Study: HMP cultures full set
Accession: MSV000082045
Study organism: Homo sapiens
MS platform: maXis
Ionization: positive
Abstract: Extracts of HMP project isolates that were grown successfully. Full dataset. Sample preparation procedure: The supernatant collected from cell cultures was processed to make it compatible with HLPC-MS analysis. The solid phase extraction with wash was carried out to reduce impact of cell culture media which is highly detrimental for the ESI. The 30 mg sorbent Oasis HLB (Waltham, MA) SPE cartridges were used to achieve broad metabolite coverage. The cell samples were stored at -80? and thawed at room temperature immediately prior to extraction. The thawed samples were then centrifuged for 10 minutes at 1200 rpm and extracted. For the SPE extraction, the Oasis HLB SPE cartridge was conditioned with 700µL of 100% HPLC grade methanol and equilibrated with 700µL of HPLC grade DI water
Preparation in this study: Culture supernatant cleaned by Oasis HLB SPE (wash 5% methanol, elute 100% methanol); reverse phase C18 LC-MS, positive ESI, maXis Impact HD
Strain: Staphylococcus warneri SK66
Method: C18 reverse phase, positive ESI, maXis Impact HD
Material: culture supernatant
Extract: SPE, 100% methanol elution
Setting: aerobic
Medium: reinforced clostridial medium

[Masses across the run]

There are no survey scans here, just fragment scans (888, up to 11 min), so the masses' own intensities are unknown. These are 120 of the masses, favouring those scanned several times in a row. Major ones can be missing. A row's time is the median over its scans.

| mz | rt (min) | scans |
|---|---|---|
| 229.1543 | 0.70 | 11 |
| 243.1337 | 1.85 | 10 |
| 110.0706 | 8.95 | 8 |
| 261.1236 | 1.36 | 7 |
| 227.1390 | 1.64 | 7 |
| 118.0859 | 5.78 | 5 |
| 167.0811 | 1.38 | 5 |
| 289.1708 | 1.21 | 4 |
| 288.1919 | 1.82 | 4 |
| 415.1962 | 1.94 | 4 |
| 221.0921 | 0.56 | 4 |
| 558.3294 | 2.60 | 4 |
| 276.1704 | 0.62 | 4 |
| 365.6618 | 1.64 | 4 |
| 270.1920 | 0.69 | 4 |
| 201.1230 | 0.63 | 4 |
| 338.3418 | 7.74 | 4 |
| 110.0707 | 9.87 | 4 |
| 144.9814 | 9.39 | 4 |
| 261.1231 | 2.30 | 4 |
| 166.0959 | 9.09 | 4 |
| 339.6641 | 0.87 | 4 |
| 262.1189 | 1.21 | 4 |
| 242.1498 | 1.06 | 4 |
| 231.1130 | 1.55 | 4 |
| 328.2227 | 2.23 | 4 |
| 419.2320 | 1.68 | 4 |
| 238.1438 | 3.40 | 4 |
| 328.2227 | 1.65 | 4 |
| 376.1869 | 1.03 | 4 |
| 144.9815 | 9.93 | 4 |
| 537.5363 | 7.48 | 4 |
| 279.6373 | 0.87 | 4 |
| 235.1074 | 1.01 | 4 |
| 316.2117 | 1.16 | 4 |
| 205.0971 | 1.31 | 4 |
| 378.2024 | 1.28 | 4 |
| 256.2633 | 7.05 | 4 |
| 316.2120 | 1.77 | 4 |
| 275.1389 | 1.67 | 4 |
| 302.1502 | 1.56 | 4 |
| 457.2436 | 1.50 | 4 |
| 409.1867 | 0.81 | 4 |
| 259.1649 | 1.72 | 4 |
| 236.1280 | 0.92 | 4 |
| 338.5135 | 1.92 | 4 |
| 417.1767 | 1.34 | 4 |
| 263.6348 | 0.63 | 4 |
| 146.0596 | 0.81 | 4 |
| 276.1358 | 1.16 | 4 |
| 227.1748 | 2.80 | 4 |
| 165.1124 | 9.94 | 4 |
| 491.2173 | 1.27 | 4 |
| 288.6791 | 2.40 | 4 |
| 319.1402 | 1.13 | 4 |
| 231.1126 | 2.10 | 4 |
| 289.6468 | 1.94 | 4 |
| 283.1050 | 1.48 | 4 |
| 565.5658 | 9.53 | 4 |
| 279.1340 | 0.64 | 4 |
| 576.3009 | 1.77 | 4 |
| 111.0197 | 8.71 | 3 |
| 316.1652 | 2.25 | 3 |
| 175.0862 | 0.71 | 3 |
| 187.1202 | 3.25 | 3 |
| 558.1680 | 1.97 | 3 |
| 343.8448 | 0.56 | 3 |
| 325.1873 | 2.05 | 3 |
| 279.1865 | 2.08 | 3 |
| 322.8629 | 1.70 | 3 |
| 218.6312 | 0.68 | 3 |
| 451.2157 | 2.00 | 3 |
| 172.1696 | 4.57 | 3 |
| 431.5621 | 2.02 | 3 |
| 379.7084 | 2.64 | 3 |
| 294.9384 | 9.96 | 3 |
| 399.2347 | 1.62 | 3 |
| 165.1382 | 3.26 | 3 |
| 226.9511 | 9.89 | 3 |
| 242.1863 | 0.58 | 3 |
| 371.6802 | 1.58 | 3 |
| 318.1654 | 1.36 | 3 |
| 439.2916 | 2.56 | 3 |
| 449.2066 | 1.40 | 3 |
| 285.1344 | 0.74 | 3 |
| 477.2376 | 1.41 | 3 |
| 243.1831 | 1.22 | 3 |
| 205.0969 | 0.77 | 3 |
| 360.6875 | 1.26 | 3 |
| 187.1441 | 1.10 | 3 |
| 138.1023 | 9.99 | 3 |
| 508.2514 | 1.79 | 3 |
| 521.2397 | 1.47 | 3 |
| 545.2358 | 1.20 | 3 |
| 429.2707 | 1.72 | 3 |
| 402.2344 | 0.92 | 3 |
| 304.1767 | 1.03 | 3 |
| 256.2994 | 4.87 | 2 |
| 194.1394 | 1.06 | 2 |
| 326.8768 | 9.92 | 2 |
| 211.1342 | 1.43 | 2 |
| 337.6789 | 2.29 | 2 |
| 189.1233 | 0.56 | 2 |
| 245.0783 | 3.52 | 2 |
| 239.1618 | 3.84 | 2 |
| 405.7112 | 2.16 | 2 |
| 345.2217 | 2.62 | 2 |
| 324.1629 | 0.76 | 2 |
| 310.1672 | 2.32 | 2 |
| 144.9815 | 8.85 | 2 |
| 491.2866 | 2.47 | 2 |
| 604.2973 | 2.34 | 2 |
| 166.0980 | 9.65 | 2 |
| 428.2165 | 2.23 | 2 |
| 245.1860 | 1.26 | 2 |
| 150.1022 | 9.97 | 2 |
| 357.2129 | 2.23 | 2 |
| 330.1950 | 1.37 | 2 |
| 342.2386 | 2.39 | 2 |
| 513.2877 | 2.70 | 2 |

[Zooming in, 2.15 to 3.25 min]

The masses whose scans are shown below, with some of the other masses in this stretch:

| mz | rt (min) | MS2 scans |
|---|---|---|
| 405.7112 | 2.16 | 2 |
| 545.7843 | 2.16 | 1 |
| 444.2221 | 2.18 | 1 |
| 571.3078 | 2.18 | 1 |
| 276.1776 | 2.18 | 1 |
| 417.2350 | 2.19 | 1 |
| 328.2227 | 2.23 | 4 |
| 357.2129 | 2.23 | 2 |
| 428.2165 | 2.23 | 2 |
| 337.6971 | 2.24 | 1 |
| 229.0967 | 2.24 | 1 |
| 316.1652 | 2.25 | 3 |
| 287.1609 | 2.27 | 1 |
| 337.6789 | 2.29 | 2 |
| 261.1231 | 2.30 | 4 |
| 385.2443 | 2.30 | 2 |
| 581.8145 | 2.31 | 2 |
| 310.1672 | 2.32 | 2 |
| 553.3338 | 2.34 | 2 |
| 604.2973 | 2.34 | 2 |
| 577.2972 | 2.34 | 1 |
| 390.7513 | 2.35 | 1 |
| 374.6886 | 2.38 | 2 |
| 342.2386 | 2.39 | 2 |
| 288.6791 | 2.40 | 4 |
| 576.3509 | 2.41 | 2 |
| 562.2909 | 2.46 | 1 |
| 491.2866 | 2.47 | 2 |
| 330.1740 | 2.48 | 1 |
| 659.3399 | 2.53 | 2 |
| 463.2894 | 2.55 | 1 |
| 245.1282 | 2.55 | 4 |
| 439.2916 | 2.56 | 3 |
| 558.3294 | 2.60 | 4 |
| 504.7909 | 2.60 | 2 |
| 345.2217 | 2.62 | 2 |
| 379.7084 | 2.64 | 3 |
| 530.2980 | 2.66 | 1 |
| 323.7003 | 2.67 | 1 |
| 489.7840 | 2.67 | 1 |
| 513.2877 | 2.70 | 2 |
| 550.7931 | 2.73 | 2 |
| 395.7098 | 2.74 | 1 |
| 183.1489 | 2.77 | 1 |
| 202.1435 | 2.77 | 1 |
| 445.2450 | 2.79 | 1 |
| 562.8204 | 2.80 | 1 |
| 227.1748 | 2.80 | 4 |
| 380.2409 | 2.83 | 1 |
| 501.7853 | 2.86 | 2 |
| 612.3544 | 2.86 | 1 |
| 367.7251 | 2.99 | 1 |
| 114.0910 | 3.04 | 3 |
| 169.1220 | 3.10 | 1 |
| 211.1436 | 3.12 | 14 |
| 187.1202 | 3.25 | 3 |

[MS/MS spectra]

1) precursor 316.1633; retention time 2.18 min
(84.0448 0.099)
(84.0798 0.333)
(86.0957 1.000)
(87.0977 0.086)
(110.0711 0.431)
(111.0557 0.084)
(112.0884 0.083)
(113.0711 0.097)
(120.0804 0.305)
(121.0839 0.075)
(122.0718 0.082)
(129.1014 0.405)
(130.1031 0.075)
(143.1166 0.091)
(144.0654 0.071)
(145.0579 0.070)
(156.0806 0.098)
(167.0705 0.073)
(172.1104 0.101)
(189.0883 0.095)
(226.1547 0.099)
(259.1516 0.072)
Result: Small ions: 144.0654 C6H10NO3+, 129.1014 C6H13N2O+, 113.0711 C5H9N2O+, 110.0711 C5H8N3+, 86.0957 C5H12N+. Possible markers: 110.0711 (histidine immonium), 86.0957 (leucine or isoleucine immonium).

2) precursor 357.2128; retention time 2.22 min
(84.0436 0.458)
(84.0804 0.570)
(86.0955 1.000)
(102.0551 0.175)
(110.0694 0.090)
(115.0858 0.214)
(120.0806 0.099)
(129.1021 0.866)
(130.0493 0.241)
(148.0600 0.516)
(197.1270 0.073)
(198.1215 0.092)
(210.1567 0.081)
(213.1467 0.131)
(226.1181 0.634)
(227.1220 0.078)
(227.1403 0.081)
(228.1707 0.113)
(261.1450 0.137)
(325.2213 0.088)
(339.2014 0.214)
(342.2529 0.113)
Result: Likely formula C16H28N4O5 ([M+H]+, ion C16H29N4O5+).
Annotated peaks:
- 339.2014 = C16H27N4O4+ loss of H2O
- 228.1707 = C11H22N3O2+
- 226.1181 = C10H16N3O3+
- 197.1270 = C10H17N2O2+
- 148.0600 = C5H10NO4+
- 130.0493 = C5H8NO3+
- 129.1021 = C6H13N2O+
- 115.0858 = C5H11N2O+
- 102.0551 = C4H8NO2+
- 86.0955 = C5H12N+
- 84.0804 = C5H10N+
- 84.0436 = C4H6NO+

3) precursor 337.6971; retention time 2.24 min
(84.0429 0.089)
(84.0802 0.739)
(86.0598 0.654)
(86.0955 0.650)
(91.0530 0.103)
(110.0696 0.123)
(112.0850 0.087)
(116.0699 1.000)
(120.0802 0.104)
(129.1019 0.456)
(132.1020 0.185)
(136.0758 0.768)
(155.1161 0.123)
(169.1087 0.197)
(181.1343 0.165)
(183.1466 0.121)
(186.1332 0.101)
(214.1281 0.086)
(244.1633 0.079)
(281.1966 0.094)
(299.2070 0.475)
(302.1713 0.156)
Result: Small ions: 136.0758 C8H10NO+, 129.1019 C6H13N2O+, 116.0699 C5H10NO2+, 86.0598 C4H8NO+, 84.0802 C5H10N+. Possible markers: 136.0758 (tyrosine immonium), 84.0802 (lysine or pipecolate immonium).

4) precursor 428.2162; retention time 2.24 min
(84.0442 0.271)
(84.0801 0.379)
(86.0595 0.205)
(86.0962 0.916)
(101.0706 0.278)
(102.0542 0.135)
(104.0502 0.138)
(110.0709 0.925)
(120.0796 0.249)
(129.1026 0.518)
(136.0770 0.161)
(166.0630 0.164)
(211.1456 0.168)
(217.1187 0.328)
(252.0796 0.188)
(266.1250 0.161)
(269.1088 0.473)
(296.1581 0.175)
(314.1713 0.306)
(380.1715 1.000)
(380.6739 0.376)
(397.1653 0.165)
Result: Small ions: 110.0709 C5H8N3+, 102.0542 C4H8NO2+, 101.0706 C4H9N2O+, 86.0962 C5H12N+, 86.0595 C4H8NO+, 84.0801 C5H10N+, 84.0442 C4H6NO+. Possible markers: 110.0709 (histidine immonium), 86.0962 (leucine or isoleucine immonium), 84.0801 (lysine or pipecolate immonium).

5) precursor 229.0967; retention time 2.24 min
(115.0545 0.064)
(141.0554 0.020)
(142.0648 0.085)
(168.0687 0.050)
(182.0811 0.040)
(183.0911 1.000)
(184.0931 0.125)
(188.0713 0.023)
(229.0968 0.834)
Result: [M+H]+ of C13H12N2O2; best candidate, uncertain: CC1=NC(C(=O)O)Cc2c1[nH]c1ccccc21. A better scan would help confirm this.
Annotated peaks:
- 229.0968 = precursor
- 183.0911 = C12H11N2+ loss of CH2O2
- 142.0648 = C10H8N+ loss of C3H5NO2
- 115.0545 = C9H7+
Possible structures for C13H12N2O2 [M+H]+ (probability):
- CC1=NC(C(=O)O)Cc2c1[nH]c1ccccc21 (56%)
- other (44%)

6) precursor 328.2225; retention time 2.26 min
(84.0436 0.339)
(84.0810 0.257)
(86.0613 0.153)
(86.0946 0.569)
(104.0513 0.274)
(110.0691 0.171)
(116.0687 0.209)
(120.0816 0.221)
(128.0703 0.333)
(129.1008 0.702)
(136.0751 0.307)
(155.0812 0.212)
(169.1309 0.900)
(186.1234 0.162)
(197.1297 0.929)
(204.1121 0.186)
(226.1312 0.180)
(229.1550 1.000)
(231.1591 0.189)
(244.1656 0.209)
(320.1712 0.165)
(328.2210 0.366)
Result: Composition C16H30N3O4+; not identified further.

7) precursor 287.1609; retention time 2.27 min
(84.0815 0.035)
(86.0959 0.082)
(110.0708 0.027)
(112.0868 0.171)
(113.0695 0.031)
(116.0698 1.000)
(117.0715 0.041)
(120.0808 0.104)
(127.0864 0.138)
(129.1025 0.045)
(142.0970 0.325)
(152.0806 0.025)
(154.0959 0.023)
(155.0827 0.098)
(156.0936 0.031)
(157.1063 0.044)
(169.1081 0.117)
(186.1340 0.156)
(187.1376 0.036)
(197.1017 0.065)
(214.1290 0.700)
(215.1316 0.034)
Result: Small ions: 127.0864 C6H11N2O+, 116.0698 C5H10NO2+, 112.0868 C5H10N3+, 86.0959 C5H12N+.

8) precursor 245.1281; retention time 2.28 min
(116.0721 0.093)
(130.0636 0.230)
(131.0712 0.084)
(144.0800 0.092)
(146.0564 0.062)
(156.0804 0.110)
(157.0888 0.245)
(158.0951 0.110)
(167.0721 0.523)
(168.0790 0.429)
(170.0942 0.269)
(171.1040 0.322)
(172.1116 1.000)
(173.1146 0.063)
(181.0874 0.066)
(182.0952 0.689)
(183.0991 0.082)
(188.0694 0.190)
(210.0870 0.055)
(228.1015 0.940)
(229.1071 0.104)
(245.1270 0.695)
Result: Likely formula C14H16N2O2 ([M+H]+, ion C14H17N2O2+). Likely class: Harmala alkaloids.
Annotated peaks:
- 245.1270 = precursor
- 228.1015 = C14H14NO2+ loss of NH3
- 188.0694 = C11H10NO2+ loss of C3H7N
- 182.0952 = C13H12N+ loss of CH5NO2
- 172.1116 = C12H14N+ loss of C2H3NO2
- 171.1040 = C12H13N+•
- 167.0721 = C12H9N+•
- 157.0888 = C11H11N+•
- 156.0804 = C11H10N+ loss of C3H7NO2
- 144.0800 = C10H10N+
Possible structures for C14H16N2O2 [M+H]+ (probability):
- CC1(C)NC(C(=O)O)Cc2c1[nH]c1ccccc21 (40%)
- CCC1NC(C(=O)O)Cc2c1[nH]c1ccccc21 (26%)
- other (34%)

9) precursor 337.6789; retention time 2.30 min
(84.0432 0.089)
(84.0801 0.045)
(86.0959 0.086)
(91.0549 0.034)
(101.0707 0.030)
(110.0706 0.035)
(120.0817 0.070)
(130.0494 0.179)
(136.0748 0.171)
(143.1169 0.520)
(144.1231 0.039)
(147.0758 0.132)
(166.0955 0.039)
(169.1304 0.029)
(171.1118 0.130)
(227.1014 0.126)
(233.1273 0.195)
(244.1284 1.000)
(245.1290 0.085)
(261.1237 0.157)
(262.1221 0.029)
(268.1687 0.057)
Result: Small ions: 136.0748 C8H10NO+, 130.0494 C5H8NO3+, 86.0959 C5H12N+. Possible markers: 136.0748 (tyrosine immonium).

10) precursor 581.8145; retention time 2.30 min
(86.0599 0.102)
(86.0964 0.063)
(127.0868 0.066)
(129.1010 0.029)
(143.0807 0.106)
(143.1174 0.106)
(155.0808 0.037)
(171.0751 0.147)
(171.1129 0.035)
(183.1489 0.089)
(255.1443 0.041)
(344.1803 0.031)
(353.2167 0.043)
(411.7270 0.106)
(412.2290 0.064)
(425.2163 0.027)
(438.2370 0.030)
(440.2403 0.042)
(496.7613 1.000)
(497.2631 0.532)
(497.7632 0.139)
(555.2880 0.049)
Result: Small ions: 143.1174 C7H15N2O+, 143.0807 C6H11N2O2+, 86.0964 C5H12N+, 86.0599 C4H8NO+.

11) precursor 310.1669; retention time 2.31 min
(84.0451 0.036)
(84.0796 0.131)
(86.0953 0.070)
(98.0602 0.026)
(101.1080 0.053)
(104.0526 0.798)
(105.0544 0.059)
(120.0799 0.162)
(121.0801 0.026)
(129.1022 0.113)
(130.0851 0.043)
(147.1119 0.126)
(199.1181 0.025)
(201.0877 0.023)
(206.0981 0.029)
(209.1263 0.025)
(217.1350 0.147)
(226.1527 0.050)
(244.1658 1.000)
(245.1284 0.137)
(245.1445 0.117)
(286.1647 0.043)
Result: Small ions: 129.1022 C6H13N2O+.

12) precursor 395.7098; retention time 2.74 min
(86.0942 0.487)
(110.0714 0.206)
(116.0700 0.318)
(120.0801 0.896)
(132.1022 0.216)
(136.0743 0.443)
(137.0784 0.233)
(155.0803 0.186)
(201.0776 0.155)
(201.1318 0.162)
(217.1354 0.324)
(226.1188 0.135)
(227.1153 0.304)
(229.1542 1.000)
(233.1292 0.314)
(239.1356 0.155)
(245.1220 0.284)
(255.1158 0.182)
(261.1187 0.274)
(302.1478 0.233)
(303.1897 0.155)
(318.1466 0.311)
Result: Small ions: 116.0700 C5H10NO2+, 110.0714 C5H8N3+. Possible markers: 110.0714 (histidine immonium).

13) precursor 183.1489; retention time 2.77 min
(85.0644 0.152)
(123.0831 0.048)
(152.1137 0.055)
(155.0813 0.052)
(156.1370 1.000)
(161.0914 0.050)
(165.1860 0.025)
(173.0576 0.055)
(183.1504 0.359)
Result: Likely formula C10H18N2O ([M+H]+, ion C10H19N2O+). A better scan would help confirm this.
Annotated peaks:
- 183.1504 = precursor
- 156.1370 = C9H18NO+ loss of HCN
- 85.0644 = C5H9O+ loss of C5H10N2

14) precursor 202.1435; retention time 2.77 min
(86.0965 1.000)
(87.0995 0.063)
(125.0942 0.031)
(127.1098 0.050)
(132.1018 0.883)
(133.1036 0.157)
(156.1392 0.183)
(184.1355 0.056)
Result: Likely formula C10H19NO3 ([M+H]+, ion C10H20NO3+). A better scan would help confirm this.
Annotated peaks:
- 132.1018 = C6H14NO2+ loss of C4H6O
- 86.0965 = C5H12N+
Possible structures for C10H19NO3 [M+H]+ (probability):
- 3-methyl-2-(2-methylpropanoylamino)pentanoic acid, CCC(C)C(NC(=O)C(C)C)C(=O)O (10%)
- CC(=O)CCNC(CC(C)C)C(=O)O (in silico) (9%)
- C4:0 N-Acyl Leucine, CCCC(=O)NC(CC(C)C)C(=O)O (7%)
- N-butyryl-isoleucine, CCCC(=O)NC(C(=O)O)C(C)CC (3%)
- other (71%)

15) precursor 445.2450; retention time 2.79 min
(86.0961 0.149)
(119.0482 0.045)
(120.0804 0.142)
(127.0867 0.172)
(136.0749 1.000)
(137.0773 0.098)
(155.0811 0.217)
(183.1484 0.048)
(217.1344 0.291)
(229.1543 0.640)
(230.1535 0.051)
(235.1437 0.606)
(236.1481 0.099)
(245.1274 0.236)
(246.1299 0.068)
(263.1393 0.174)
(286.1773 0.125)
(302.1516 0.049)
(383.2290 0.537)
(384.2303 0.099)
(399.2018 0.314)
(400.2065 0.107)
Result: Precursor loses C2H6O to 399.2018. Small ions: 155.0811 C7H11N2O2+, 136.0749 C8H10NO+, 127.0867 C6H11N2O+, 86.0961 C5H12N+. Possible markers: 136.0749 (tyrosine immonium).

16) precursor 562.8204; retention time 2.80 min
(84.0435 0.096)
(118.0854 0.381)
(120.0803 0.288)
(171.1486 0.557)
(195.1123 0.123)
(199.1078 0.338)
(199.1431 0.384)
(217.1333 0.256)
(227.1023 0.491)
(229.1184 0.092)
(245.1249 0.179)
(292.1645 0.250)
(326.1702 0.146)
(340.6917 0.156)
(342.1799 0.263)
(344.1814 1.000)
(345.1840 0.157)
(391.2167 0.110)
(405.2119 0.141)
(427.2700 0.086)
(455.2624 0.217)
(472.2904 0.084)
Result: Small ions: 171.1486 C9H19N2O+, 118.0854 C5H12NO2+.

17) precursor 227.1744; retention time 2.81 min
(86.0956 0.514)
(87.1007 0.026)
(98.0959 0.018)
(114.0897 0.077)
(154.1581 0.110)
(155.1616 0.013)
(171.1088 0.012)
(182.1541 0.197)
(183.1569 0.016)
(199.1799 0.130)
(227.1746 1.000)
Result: [M+H]+ of C12H22N2O2; a weak lead is Cyclo(L-leucyl-leucyl), CC(C)CC1NC(=O)C(CC(C)C)NC1=O or something close to it.
Annotated peaks:
- 227.1746 = precursor
- 199.1799 = C11H23N2O+ loss of CO
- 182.1541 = C11H20NO+ loss of CH3NO
- 154.1581 = C10H20N+ loss of C2H3NO2
- 86.0956 = C5H12N+

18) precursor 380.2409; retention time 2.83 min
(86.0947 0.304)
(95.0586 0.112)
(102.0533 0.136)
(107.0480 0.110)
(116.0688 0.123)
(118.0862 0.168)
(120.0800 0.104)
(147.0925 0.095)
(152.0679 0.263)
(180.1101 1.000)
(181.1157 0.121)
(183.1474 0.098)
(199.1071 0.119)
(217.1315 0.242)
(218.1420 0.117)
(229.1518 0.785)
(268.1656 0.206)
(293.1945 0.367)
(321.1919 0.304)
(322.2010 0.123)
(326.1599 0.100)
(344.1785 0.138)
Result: Small ions: 118.0862 C5H12NO2+.

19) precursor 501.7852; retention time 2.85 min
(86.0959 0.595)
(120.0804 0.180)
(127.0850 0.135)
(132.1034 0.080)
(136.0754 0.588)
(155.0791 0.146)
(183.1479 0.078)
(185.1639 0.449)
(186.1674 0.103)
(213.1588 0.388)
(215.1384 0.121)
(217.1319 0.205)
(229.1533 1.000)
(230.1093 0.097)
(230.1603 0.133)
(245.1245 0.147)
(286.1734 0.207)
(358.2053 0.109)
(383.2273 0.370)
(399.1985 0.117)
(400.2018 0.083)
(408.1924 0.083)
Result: Small ions: 136.0754 C8H10NO+, 86.0959 C5H12N+. Possible markers: 136.0754 (tyrosine immonium), 86.0959 (leucine or isoleucine immonium).

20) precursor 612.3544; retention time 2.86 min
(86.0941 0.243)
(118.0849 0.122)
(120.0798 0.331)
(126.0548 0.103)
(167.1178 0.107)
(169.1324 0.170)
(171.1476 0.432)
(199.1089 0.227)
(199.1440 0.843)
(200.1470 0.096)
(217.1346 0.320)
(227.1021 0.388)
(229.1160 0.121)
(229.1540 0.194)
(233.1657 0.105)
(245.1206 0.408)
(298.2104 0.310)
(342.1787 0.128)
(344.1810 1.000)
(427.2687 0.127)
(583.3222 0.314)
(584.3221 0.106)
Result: Precursor loses C2H4 to 584.3221. Small ions: 167.1178 C9H15N2O+, 126.0548 C6H8NO2+.

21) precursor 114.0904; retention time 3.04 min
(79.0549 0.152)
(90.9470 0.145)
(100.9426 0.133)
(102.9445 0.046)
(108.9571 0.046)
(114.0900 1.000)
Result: Reads as inorganic or metal-containing ion. A better scan would help confirm this.

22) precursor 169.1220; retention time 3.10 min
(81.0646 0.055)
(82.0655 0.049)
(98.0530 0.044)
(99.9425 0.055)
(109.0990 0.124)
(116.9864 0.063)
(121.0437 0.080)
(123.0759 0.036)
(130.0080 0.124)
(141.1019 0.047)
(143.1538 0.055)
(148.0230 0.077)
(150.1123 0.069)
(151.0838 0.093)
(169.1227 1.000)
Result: Composition C10H17O2+; not identified further. A better scan would help confirm this.

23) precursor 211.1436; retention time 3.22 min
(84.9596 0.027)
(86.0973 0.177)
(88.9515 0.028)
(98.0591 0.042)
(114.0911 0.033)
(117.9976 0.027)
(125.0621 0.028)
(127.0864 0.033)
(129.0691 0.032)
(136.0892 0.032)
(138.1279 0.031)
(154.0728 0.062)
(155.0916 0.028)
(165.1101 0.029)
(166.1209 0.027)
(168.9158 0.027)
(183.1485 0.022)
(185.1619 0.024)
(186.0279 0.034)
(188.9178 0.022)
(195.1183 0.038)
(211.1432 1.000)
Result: Best ion formula, uncertain: C11H19N2O2+.

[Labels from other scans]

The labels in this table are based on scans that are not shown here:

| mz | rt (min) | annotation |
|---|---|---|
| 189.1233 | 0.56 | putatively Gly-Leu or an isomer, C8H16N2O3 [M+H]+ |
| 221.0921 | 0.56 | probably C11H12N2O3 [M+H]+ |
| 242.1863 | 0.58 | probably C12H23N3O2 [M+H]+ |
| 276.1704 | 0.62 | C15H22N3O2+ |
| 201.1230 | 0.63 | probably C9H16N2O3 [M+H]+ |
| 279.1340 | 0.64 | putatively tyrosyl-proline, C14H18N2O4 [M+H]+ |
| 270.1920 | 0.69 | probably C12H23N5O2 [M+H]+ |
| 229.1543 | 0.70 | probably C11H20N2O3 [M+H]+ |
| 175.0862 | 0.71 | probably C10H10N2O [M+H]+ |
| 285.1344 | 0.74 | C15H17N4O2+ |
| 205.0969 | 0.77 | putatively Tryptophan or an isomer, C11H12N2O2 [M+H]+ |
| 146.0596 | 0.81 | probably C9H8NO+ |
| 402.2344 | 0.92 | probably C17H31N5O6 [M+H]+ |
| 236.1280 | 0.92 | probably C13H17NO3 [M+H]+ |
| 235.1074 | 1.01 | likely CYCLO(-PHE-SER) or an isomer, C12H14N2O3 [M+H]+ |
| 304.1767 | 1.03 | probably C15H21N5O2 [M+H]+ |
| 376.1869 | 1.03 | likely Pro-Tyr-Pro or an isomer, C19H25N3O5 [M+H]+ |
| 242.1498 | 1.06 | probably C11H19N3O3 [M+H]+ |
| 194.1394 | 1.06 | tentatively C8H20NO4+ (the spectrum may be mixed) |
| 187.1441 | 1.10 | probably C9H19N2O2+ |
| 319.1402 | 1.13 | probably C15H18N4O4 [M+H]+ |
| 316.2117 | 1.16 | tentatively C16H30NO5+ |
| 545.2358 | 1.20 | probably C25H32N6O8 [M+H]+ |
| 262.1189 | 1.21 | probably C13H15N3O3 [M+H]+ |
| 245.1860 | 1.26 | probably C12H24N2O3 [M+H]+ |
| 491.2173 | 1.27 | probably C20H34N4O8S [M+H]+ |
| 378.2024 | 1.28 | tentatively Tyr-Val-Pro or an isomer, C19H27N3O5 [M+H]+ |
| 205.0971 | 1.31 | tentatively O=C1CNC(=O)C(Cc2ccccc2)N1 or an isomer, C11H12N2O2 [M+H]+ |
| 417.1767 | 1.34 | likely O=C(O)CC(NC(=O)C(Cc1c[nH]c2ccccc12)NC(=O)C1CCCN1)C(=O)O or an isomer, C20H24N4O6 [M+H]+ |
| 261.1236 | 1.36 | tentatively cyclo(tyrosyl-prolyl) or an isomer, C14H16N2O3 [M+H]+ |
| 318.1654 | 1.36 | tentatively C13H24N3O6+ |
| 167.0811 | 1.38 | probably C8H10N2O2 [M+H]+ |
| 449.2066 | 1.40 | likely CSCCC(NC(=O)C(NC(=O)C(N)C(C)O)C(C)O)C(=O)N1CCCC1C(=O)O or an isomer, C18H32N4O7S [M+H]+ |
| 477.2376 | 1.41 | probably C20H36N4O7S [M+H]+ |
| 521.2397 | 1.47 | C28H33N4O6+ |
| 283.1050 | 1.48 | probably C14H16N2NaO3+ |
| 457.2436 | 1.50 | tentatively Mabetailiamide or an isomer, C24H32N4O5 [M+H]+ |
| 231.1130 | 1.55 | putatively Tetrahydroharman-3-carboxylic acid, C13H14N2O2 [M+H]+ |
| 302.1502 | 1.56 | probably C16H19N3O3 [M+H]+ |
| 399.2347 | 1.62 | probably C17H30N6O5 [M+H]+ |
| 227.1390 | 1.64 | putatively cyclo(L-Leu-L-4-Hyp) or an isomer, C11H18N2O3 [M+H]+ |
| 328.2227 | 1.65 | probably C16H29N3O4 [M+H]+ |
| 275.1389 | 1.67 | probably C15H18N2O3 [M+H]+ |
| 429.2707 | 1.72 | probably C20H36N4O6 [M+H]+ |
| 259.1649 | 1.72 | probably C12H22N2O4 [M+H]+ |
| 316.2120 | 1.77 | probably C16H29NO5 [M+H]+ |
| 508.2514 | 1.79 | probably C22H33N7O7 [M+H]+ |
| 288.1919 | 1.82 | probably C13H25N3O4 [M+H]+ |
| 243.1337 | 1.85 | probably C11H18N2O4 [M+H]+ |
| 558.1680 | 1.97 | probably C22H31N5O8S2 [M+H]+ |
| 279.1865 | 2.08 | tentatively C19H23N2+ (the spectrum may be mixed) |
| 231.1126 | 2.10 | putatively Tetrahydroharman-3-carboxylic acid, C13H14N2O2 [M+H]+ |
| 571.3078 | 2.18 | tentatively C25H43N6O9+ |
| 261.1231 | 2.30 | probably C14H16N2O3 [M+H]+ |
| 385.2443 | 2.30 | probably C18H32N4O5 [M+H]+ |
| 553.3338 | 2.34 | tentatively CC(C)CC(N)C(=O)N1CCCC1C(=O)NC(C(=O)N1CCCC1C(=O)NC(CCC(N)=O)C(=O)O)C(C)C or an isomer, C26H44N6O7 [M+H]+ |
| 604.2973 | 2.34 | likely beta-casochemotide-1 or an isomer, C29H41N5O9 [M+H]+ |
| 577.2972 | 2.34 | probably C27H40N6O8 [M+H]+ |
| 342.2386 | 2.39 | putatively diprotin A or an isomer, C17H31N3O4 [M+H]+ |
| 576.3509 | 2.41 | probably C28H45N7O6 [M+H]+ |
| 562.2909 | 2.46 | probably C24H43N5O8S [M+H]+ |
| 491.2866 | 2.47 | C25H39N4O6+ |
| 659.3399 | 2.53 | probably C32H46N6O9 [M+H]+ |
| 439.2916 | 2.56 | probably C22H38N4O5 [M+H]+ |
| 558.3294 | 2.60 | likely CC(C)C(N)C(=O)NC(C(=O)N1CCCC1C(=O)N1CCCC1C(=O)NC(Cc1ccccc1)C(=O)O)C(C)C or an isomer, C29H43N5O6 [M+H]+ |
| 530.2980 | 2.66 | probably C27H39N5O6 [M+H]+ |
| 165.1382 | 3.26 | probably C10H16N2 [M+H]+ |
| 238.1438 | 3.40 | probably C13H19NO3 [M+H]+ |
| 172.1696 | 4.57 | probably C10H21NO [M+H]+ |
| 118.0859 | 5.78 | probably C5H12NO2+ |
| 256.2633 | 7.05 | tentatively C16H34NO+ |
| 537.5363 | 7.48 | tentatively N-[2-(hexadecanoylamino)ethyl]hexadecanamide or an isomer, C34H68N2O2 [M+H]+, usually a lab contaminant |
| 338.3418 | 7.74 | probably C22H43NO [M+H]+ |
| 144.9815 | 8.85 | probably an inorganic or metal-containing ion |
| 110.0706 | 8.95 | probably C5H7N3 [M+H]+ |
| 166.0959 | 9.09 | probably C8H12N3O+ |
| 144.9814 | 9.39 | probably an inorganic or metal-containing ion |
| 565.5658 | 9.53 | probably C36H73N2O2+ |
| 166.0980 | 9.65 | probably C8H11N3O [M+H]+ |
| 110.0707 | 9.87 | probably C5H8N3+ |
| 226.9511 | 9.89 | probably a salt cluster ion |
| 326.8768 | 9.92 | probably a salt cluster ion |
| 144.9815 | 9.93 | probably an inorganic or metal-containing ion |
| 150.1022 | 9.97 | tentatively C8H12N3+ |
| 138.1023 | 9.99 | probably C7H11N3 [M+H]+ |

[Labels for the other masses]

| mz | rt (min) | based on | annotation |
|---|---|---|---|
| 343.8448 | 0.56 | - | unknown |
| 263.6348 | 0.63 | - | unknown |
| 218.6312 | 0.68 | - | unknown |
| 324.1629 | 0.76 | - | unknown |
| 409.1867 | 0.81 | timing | probably [2M+H]+ of the molecule that gives 205.0969 (putatively Tryptophan or an isomer) |
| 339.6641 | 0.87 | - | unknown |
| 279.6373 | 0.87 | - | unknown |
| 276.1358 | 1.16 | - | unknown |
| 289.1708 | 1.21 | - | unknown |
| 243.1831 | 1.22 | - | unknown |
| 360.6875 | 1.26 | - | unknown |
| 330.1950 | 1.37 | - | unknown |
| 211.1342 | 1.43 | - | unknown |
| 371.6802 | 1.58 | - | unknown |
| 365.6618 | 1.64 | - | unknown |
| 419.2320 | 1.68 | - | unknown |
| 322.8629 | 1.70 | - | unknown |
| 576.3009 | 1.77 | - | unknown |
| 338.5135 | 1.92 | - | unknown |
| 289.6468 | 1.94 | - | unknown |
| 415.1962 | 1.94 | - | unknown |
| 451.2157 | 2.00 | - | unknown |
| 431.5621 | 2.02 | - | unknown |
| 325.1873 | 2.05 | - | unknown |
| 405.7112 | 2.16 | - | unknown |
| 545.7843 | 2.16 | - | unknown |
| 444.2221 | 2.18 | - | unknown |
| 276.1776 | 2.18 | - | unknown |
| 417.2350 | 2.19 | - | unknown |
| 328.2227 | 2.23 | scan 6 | probably C16H30N3O4+ |
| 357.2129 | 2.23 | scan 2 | probably C16H28N4O5 [M+H]+ |
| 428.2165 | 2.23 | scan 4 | unknown |
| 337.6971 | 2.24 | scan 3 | unknown |
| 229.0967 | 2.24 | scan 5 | tentatively CC1=NC(C(=O)O)Cc2c1[nH]c1ccccc21, C13H12N2O2 [M+H]+ |
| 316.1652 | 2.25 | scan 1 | unknown |
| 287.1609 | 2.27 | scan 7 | unknown |
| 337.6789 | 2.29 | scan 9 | unknown |
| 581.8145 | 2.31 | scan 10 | unknown |
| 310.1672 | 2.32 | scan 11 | unknown |
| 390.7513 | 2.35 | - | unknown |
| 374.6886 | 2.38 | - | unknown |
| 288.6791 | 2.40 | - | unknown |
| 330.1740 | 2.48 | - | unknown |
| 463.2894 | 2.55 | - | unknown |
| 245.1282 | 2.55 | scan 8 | probably C14H16N2O2 [M+H]+ |
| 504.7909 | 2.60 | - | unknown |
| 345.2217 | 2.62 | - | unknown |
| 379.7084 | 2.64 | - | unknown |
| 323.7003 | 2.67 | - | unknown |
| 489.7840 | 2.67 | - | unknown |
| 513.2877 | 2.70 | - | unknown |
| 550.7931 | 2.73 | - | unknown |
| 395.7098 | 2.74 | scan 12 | unknown |
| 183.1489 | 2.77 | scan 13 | probably C10H18N2O [M+H]+ |
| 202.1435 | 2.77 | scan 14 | probably C10H19NO3 [M+H]+ |
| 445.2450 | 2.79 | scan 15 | unknown |
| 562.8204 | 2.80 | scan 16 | unknown |
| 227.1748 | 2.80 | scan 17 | tentatively Cyclo(L-leucyl-leucyl) or an isomer, C12H22N2O2 [M+H]+ |
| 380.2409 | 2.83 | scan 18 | unknown |
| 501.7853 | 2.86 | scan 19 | unknown |
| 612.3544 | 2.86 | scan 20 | unknown |
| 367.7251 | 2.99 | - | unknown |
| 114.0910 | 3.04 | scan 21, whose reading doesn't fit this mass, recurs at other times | unknown (perhaps background, or a peak's tail) |
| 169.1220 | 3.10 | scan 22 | probably C10H17O2+ |
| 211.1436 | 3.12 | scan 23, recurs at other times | tentatively C11H19N2O2+ (perhaps background, or a peak's tail) |
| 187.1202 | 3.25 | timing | probably [M+Na]+ of the molecule that gives 165.1382 (C10H16N2) |
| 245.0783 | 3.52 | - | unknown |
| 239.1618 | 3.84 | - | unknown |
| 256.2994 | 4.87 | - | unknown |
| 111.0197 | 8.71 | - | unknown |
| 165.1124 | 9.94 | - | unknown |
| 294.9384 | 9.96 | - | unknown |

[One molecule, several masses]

- At 0.77 min, 2 masses probably come from one molecule, putatively Tryptophan or an isomer (C11H12N2O2): 205.0969 [M+H]+ and 409.1867 [2M+H]+.
- At 3.26 min, 2 masses probably come from one molecule, C10H16N2: 165.1382 [M+H]+ and 187.1202 [M+Na]+.